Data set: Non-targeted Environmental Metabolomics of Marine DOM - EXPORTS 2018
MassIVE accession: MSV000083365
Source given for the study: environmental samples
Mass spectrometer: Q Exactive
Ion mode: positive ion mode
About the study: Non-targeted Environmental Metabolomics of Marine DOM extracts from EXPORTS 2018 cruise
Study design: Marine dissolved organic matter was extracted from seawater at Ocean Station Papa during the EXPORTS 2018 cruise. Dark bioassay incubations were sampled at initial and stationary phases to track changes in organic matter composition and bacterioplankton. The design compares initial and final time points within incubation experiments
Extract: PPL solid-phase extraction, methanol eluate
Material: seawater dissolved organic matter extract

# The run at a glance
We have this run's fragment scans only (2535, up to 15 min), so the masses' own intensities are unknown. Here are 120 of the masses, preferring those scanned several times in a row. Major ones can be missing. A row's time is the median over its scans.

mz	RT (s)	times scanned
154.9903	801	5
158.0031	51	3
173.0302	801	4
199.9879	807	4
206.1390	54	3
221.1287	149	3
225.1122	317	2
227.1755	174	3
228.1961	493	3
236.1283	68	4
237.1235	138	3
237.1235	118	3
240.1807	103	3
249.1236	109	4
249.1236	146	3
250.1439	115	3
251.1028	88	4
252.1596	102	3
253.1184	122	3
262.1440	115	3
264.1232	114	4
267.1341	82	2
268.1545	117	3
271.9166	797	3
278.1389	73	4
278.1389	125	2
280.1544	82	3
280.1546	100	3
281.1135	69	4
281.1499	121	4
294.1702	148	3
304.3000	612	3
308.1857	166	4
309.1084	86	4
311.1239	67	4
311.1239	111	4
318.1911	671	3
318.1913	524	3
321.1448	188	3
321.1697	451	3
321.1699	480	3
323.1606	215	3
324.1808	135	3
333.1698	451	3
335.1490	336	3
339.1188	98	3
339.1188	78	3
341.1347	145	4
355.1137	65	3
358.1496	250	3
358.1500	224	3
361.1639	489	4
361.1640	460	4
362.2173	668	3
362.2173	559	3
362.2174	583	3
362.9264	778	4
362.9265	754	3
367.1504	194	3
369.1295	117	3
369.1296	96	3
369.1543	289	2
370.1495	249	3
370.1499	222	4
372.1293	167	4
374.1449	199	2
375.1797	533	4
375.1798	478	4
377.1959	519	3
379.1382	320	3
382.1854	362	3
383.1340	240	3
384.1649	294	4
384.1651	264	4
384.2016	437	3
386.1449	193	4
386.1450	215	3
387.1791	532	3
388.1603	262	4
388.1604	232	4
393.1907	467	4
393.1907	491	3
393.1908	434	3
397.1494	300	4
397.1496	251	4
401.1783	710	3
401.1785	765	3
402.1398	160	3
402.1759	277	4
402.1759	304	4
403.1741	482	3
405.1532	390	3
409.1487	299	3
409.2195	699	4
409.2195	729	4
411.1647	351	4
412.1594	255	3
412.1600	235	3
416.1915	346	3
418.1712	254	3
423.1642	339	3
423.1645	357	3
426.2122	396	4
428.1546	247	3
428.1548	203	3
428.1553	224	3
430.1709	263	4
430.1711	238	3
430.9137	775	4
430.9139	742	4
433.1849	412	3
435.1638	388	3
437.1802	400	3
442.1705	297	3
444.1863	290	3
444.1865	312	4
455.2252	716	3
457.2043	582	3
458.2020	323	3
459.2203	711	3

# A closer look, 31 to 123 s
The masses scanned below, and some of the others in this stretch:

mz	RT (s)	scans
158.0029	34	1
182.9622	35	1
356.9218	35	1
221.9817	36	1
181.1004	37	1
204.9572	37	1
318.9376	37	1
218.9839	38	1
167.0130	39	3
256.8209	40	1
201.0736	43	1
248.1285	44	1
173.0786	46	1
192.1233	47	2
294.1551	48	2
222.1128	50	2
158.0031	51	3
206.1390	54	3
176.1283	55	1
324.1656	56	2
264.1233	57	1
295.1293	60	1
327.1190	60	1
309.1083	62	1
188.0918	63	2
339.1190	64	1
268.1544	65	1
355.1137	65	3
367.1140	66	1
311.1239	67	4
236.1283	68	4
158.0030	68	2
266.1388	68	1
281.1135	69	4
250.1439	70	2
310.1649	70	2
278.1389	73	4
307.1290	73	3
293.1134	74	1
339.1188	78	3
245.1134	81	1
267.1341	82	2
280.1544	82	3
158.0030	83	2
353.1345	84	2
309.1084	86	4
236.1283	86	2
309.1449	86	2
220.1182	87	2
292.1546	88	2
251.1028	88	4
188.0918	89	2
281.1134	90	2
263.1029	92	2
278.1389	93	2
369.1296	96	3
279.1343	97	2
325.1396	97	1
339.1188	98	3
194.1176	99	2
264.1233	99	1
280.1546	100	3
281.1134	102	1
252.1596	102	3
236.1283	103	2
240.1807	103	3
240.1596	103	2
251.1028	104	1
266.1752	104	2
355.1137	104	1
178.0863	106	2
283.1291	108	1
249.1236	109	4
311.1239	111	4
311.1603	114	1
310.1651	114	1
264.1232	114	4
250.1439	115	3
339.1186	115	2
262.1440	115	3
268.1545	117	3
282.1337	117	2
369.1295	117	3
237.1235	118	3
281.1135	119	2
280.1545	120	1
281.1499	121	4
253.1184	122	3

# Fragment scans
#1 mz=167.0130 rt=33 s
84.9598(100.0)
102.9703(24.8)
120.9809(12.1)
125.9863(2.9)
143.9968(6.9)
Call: Likely inorganic or metal-containing ion.

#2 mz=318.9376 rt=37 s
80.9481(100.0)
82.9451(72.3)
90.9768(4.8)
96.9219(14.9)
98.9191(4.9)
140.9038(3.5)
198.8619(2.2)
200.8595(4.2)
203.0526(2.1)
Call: Likely inorganic or metal-containing ion.

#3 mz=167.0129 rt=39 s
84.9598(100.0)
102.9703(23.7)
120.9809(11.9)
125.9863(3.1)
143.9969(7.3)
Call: Likely inorganic or metal-containing ion.

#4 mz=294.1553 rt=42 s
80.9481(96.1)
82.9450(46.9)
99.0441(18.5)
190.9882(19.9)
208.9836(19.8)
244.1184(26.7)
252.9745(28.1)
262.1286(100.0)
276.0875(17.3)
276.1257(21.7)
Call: Precursor loses CH4O to 262.1286. By mass alone: 99.0441 C5H7O2+. No formula scored well. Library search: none.

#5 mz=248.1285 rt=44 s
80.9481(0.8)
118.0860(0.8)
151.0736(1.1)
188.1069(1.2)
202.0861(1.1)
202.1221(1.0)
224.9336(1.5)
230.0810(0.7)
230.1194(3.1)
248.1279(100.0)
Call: Best ion formula, uncertain: C14H18NO3+.

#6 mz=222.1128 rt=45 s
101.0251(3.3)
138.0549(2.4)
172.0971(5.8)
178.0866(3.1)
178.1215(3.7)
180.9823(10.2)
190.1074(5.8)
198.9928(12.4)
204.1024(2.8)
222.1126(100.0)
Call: Best ion formula, uncertain: C12H16NO3+. This scan alone may not settle the call.

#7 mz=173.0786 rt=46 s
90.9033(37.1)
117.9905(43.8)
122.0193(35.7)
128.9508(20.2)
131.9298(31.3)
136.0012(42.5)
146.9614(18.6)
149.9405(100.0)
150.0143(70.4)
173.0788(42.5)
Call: Best ion formula, uncertain: C6H14NaO4+. The call may need more than this one scan. Some main peaks are unassigned, so the spectrum may be mixed.

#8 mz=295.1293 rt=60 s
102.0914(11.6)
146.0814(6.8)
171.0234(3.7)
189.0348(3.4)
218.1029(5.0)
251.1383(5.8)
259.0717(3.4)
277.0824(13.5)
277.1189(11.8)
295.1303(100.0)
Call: Composition C14H19N2O5+; not identified further.
Peak assignments: m/z 295.1303 precursor; m/z 277.1189 C14H17N2O4+; m/z 251.1383 C13H19N2O3+; m/z 218.1029 C9H16NO5+; m/z 146.0814 C6H12NO3+; m/z 102.0914 C5H12NO+

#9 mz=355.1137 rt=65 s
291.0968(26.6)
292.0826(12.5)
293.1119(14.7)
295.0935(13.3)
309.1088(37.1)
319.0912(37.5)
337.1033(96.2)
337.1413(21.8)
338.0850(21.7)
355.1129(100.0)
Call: Likely formula C15H18N2O8 ([M+H]+, ion C15H19N2O8+).
Peak assignments: m/z 355.1129 precursor; m/z 337.1033 C15H17N2O7+; m/z 309.1088 C14H17N2O6+; m/z 295.0935 C13H15N2O6+; m/z 292.0826 C14H14NO6+; m/z 291.0968 C14H15N2O5+

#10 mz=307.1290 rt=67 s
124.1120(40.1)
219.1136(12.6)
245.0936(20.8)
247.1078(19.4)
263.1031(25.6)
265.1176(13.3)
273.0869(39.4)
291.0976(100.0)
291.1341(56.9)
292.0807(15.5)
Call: Composition C15H19N2O5+; not identified further. This scan alone may not settle the call.
Peak assignments: m/z 291.0976 C14H15N2O5+; m/z 273.0869 C14H13N2O4+; m/z 265.1176 C13H17N2O4+; m/z 263.1031 C13H15N2O4+; m/z 247.1078 C13H15N2O3+; m/z 219.1136 C12H15N2O2+; m/z 124.1120 C8H14N+

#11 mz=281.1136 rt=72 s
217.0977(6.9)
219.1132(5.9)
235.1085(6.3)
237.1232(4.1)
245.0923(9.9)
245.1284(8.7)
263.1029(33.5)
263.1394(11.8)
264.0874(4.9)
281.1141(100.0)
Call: Composition C13H17N2O5+; not identified further. This scan alone may not settle the call.
Peak assignments: m/z 281.1141 precursor; m/z 264.0874 C13H14NO5+; m/z 263.1029 C13H15N2O4+; m/z 245.0923 C13H13N2O3+; m/z 237.1232 C12H17N2O3+; m/z 235.1085 C12H15N2O3+; m/z 219.1132 C12H15N2O2+; m/z 217.0977 C12H13N2O2+

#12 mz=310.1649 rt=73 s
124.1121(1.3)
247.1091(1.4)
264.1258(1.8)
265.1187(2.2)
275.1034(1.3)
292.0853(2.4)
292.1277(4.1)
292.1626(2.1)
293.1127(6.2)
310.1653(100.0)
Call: Best ion formula, uncertain: C16H24NO5+.

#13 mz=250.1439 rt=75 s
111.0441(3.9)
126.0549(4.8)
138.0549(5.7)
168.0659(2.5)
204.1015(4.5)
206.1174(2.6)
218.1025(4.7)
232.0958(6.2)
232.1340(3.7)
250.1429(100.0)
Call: Composition C14H20NO3+; not identified further.
Peak assignments: m/z 250.1429 precursor; m/z 232.1340 C14H18NO2+; m/z 206.1174 C12H16NO2+; m/z 204.1015 C12H14NO2+; m/z 168.0659 C8H10NO3+; m/z 138.0549 C7H8NO2+; m/z 126.0549 C6H8NO2+; m/z 111.0441 C6H7O2+

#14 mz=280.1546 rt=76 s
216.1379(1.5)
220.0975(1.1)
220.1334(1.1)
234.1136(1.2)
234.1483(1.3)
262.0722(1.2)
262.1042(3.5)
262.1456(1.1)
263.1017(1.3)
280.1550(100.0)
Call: Composition C15H22NO4+; not identified further.
Peak assignments: m/z 280.1550 precursor; m/z 234.1483 C14H20NO2+; m/z 234.1136 C13H16NO3+; m/z 220.1334 C13H18NO2+; m/z 220.0975 C12H14NO3+; m/z 216.1379 C14H18NO+

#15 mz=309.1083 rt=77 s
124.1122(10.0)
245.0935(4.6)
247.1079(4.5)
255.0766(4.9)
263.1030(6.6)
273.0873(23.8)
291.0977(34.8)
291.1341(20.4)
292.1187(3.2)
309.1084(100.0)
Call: Likely formula C14H16N2O6 ([M+H]+, ion C14H17N2O6+).
Peak assignments: m/z 309.1084 precursor; m/z 291.0977 C14H15N2O5+; m/z 273.0873 C14H13N2O4+; m/z 263.1030 C13H15N2O4+; m/z 255.0766 C14H11N2O3+; m/z 247.1079 C13H15N2O3+; m/z 124.1122 C8H14N+

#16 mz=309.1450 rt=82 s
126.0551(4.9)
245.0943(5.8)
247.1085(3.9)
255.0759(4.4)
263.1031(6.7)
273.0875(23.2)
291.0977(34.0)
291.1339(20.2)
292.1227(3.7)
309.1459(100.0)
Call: Best ion formula, uncertain: C15H21N2O5+. This scan alone may not settle the call.

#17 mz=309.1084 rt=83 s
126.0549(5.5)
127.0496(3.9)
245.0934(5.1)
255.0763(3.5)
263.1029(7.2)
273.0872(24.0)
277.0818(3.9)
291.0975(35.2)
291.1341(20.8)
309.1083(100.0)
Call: Likely formula C14H16N2O6 ([M+H]+, ion C14H17N2O6+).
Peak assignments: m/z 309.1083 precursor; m/z 291.0975 C14H15N2O5+; m/z 277.0818 C13H13N2O5+; m/z 273.0872 C14H13N2O4+; m/z 263.1029 C13H15N2O4+; m/z 255.0763 C14H11N2O3+; m/z 127.0496 C5H7N2O2+; m/z 126.0549 C6H8NO2+

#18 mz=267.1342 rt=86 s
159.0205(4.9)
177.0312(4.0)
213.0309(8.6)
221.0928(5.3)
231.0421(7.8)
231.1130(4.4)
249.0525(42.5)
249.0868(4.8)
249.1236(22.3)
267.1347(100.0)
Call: Composition C13H19N2O4+; not identified further. This ion alone may not settle the call.

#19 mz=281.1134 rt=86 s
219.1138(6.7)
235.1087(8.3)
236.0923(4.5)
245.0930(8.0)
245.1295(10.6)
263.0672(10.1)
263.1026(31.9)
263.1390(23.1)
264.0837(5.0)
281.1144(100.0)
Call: Likely formula C13H16N2O5 ([M+H]+, ion C13H17N2O5+). This scan alone may not settle the call.
Peak assignments: m/z 281.1144 precursor; m/z 263.1026 C13H15N2O4+; m/z 245.0930 C13H13N2O3+; m/z 236.0923 C12H14NO4+; m/z 235.1087 C12H15N2O3+; m/z 219.1138 C12H15N2O2+

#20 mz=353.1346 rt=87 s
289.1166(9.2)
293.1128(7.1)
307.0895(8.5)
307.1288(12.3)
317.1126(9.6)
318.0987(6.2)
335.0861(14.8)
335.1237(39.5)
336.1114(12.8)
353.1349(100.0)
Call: Best ion formula, uncertain: C16H21N2O7+.
Peak assignments: m/z 353.1349 precursor; m/z 335.1237 C16H19N2O6+; m/z 317.1126 C16H17N2O5+; m/z 307.1288 C15H19N2O5+; m/z 293.1128 C14H17N2O5+; m/z 289.1166 C12H19NO7+•

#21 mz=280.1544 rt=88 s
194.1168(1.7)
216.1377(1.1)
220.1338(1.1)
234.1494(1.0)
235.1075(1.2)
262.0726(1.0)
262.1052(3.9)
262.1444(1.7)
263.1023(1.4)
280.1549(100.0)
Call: Composition C15H22NO4+; not identified further.
Peak assignments: m/z 280.1549 precursor; m/z 262.1444 C15H20NO3+; m/z 234.1494 C14H20NO2+; m/z 220.1338 C13H18NO2+; m/z 216.1377 C14H18NO+; m/z 194.1168 C11H16NO2+

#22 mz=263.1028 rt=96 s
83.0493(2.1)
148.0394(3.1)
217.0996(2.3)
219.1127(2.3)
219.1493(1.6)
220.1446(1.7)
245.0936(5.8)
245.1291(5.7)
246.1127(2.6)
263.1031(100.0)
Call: Composition C13H15N2O4+; not identified further.

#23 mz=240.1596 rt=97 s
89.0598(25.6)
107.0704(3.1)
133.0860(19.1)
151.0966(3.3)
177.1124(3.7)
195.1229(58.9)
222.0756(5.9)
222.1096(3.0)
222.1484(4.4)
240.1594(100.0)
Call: Composition C13H22NO3+; not identified further. This scan alone may not settle the call.

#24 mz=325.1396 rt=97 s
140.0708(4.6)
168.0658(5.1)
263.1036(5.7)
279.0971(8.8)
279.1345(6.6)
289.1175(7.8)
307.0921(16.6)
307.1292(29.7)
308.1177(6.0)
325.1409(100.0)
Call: Likely formula C15H20N2O6 ([M+H]+, ion C15H21N2O6+).
Peak assignments: m/z 325.1409 precursor; m/z 307.1292 C15H19N2O5+; m/z 289.1175 C15H17N2O4+; m/z 279.1345 C14H19N2O4+; m/z 279.0971 C13H15N2O5+; m/z 263.1036 C13H15N2O4+; m/z 168.0658 C8H10NO3+; m/z 140.0708 C7H10NO2+

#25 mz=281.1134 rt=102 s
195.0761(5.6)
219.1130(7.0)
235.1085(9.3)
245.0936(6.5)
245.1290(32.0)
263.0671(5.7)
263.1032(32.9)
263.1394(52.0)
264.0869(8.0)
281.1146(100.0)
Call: Best ion formula, uncertain: C13H17N2O5+. This ion alone may not settle the call.

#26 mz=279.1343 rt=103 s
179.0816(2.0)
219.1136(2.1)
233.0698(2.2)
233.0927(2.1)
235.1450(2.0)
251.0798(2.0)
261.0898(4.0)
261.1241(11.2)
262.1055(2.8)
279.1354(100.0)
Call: Best ion formula, uncertain: C14H19N2O4+.
Peak assignments: m/z 279.1354 precursor; m/z 261.1241 C14H17N2O3+; m/z 235.1450 C13H19N2O2+; m/z 233.0927 C12H13N2O3+; m/z 219.1136 C12H15N2O2+; m/z 179.0816 C9H11N2O2+

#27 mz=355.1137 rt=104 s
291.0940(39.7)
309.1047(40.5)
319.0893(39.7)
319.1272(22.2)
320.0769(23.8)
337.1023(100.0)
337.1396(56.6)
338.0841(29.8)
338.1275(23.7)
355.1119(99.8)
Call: Best ion formula, uncertain: C15H19N2O8+.
Peak assignments: m/z 355.1119 precursor; m/z 337.1023 C15H17N2O7+; m/z 320.0769 C15H14NO7+; m/z 291.0940 C11H17NO8+•

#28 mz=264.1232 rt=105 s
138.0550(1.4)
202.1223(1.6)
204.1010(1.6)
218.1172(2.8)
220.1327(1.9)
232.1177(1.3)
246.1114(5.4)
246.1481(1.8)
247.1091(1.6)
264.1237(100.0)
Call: Composition C14H18NO4+; not identified further.
Peak assignments: m/z 264.1237 precursor; m/z 220.1327 C13H18NO2+; m/z 218.1172 C13H16NO2+; m/z 202.1223 C13H16NO+; m/z 138.0550 C7H8NO2+

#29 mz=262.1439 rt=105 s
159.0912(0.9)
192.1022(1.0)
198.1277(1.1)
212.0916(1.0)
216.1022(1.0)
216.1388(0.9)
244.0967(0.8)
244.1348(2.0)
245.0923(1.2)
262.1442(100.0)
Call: Likely formula C15H19NO3 ([M+H]+, ion C15H20NO3+).
Peak assignments: m/z 262.1442 precursor; m/z 216.1388 C14H18NO+; m/z 216.1022 C13H14NO2+; m/z 198.1277 C14H16N+; m/z 192.1022 C11H14NO2+
Possible structures for C15H19NO3 [M+H]+ (probability): Ximoprofen, CC(C(=O)O)c1ccc(C2CCCC(=NO)C2)cc1 0.12; Cc1cc(N2C3CCC2CC(O)C3)ccc1C(=O)O 0.03; none of these 0.85

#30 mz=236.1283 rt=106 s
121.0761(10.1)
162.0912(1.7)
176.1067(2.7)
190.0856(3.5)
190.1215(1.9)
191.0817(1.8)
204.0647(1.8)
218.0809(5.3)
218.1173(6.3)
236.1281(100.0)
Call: Composition C13H18NO3+; not identified further.
Peak assignments: m/z 236.1281 precursor; m/z 218.1173 C13H16NO2+; m/z 190.0856 C11H12NO2+; m/z 176.1067 C11H14NO+; m/z 162.0912 C10H12NO+

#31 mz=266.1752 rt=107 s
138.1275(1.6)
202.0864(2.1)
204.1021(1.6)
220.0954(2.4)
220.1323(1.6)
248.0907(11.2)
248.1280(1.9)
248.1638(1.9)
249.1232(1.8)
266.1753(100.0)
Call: Composition C15H24NO3+; not identified further. This scan alone may not settle the call.

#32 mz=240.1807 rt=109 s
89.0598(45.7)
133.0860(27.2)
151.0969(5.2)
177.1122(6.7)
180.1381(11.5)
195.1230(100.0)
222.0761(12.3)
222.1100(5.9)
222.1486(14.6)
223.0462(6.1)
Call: Likely formula C10H22O5 ([M+NH4]+, ion C10H26NO5+). This scan alone may not settle the call.
Peak assignments: m/z 195.1230 C8H19O5+; m/z 177.1122 C8H17O4+; m/z 151.0969 C6H15O4+; m/z 89.0598 C4H9O2+

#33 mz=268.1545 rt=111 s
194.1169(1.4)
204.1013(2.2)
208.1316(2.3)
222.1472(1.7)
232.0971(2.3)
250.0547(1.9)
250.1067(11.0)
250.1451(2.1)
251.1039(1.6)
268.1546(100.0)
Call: Composition C14H22NO4+; not identified further. This ion alone may not settle the call.

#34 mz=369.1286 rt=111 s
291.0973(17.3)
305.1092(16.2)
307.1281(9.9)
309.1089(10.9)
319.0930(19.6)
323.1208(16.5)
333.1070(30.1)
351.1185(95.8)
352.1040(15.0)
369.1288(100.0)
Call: Best ion formula, uncertain: C16H21N2O8+. This scan alone may not settle the call.
Peak assignments: m/z 369.1288 precursor; m/z 352.1040 C16H18NO8+; m/z 351.1185 C16H19N2O7+; m/z 319.0930 C15H15N2O6+; m/z 309.1089 C14H17N2O6+; m/z 307.1281 C15H19N2O5+; m/z 291.0973 C14H15N2O5+

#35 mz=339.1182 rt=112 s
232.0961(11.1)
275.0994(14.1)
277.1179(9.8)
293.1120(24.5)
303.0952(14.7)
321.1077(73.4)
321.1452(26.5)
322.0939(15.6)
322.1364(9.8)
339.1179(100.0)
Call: Likely formula C15H18N2O7 ([M+H]+, ion C15H19N2O7+).
Peak assignments: m/z 339.1179 precursor; m/z 321.1077 C15H17N2O6+; m/z 277.1179 C14H17N2O4+; m/z 275.0994 C11H17NO7+•; m/z 232.0961 C13H14NO3+

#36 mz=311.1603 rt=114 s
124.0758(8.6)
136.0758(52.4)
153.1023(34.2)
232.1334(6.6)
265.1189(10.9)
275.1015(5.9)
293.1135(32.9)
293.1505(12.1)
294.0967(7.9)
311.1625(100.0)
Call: Precursor loses H2O to 293.1505, C2H6O to 265.1189. By mass alone: 153.1023 C8H13N2O+, 136.0758 C8H10NO+, 124.0758 C7H10NO+. Possible markers: 136.0758 (tyrosine immonium). No formula scored well. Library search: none.

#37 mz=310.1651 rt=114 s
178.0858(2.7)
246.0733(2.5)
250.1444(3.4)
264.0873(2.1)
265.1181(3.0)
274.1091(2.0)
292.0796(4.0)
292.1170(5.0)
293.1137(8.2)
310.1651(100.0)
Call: Best ion formula, uncertain: C16H24NO5+.

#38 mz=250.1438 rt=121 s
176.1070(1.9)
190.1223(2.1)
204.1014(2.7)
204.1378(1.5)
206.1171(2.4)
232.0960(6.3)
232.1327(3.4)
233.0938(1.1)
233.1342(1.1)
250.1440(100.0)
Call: Composition C14H20NO3+; not identified further.
Peak assignments: m/z 250.1440 precursor; m/z 232.1327 C14H18NO2+; m/z 206.1171 C12H16NO2+; m/z 204.1378 C13H18NO+; m/z 204.1014 C12H14NO2+; m/z 190.1223 C12H16NO+; m/z 176.1070 C11H14NO+

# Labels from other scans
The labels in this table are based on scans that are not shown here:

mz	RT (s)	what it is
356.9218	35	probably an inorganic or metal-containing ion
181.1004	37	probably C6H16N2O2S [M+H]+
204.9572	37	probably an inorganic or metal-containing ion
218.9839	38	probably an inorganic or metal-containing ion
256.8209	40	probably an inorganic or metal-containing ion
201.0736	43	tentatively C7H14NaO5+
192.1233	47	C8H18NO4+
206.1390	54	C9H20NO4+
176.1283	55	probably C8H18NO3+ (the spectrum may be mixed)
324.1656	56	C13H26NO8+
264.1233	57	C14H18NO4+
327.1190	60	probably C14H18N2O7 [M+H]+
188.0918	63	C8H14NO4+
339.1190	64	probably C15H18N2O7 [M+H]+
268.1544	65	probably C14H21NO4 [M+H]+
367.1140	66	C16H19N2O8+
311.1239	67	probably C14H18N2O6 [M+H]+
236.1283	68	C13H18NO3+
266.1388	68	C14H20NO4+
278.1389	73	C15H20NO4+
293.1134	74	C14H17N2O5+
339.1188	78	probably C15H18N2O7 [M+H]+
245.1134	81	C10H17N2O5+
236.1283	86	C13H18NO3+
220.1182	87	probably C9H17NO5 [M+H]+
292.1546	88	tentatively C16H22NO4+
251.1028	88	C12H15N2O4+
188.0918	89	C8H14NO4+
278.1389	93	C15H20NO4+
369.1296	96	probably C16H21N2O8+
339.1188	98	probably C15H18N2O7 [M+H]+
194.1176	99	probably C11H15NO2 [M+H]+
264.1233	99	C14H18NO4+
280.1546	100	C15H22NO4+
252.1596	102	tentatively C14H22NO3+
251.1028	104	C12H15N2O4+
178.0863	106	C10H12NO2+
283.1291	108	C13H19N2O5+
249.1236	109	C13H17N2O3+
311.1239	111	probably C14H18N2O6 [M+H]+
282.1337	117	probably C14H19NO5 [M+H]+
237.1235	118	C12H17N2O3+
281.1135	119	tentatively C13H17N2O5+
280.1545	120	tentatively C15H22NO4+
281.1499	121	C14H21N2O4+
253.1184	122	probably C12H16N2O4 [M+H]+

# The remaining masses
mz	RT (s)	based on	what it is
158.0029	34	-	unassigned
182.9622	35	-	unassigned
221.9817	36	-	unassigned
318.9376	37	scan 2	probably an inorganic or metal-containing ion
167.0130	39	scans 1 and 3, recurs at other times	probably an inorganic or metal-containing ion (perhaps background, or a peak's tail)
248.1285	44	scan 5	tentatively C14H18NO3+
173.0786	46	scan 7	tentatively C6H14NaO4+ (the spectrum may be mixed)
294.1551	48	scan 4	unassigned
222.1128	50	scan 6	tentatively C12H16NO3+
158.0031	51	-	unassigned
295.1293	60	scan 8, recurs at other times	C14H19N2O5+ (perhaps background, or a peak's tail)
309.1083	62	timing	probably [M+H-H2O]+ of the molecule that gives 327.1190 (C14H18N2O7)
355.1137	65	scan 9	probably C15H18N2O8 [M+H]+
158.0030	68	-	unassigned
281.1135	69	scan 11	probably C13H17N2O5+
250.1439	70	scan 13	C14H20NO3+
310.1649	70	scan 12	tentatively C16H24NO5+
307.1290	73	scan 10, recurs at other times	probably C15H19N2O5+ (perhaps background, or a peak's tail)
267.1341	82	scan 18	probably C13H19N2O4+
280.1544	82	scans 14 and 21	C15H22NO4+
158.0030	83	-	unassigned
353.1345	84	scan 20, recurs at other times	tentatively C16H21N2O7+ (perhaps background, or a peak's tail)
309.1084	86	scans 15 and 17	probably C14H16N2O6 [M+H]+
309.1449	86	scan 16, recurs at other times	tentatively C15H21N2O5+ (perhaps background, or a peak's tail)
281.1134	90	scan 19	probably C13H16N2O5 [M+H]+
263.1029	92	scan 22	probably C13H15N2O4+
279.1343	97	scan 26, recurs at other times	tentatively C14H19N2O4+ (perhaps background, or a peak's tail)
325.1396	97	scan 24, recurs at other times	probably C15H20N2O6 [M+H]+ (perhaps background, or a peak's tail)
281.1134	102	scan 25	tentatively C13H17N2O5+
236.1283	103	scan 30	C13H18NO3+
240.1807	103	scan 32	probably C10H22O5 [M+NH4]+
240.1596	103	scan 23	probably C13H22NO3+
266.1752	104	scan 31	probably C15H24NO3+
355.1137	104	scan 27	tentatively C15H19N2O8+
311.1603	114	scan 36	unassigned
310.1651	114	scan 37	tentatively C16H24NO5+
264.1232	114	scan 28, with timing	probably [M+H-H2O]+ of the molecule that gives 282.1337 (C14H19NO5)
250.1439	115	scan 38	C14H20NO3+
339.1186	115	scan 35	probably C15H18N2O7 [M+H]+
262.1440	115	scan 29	probably C15H19NO3 [M+H]+
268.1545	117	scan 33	probably C14H22NO4+
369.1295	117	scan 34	tentatively C16H21N2O8+

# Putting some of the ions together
- At 60 s, 2 masses probably come from one molecule, C14H18N2O7: 327.1190 [M+H]+ and 309.1083 [M+H-H2O]+.
- At 117 s, 2 masses probably come from one molecule, C14H19NO5: 282.1337 [M+H]+ and 264.1232 [M+H-H2O]+.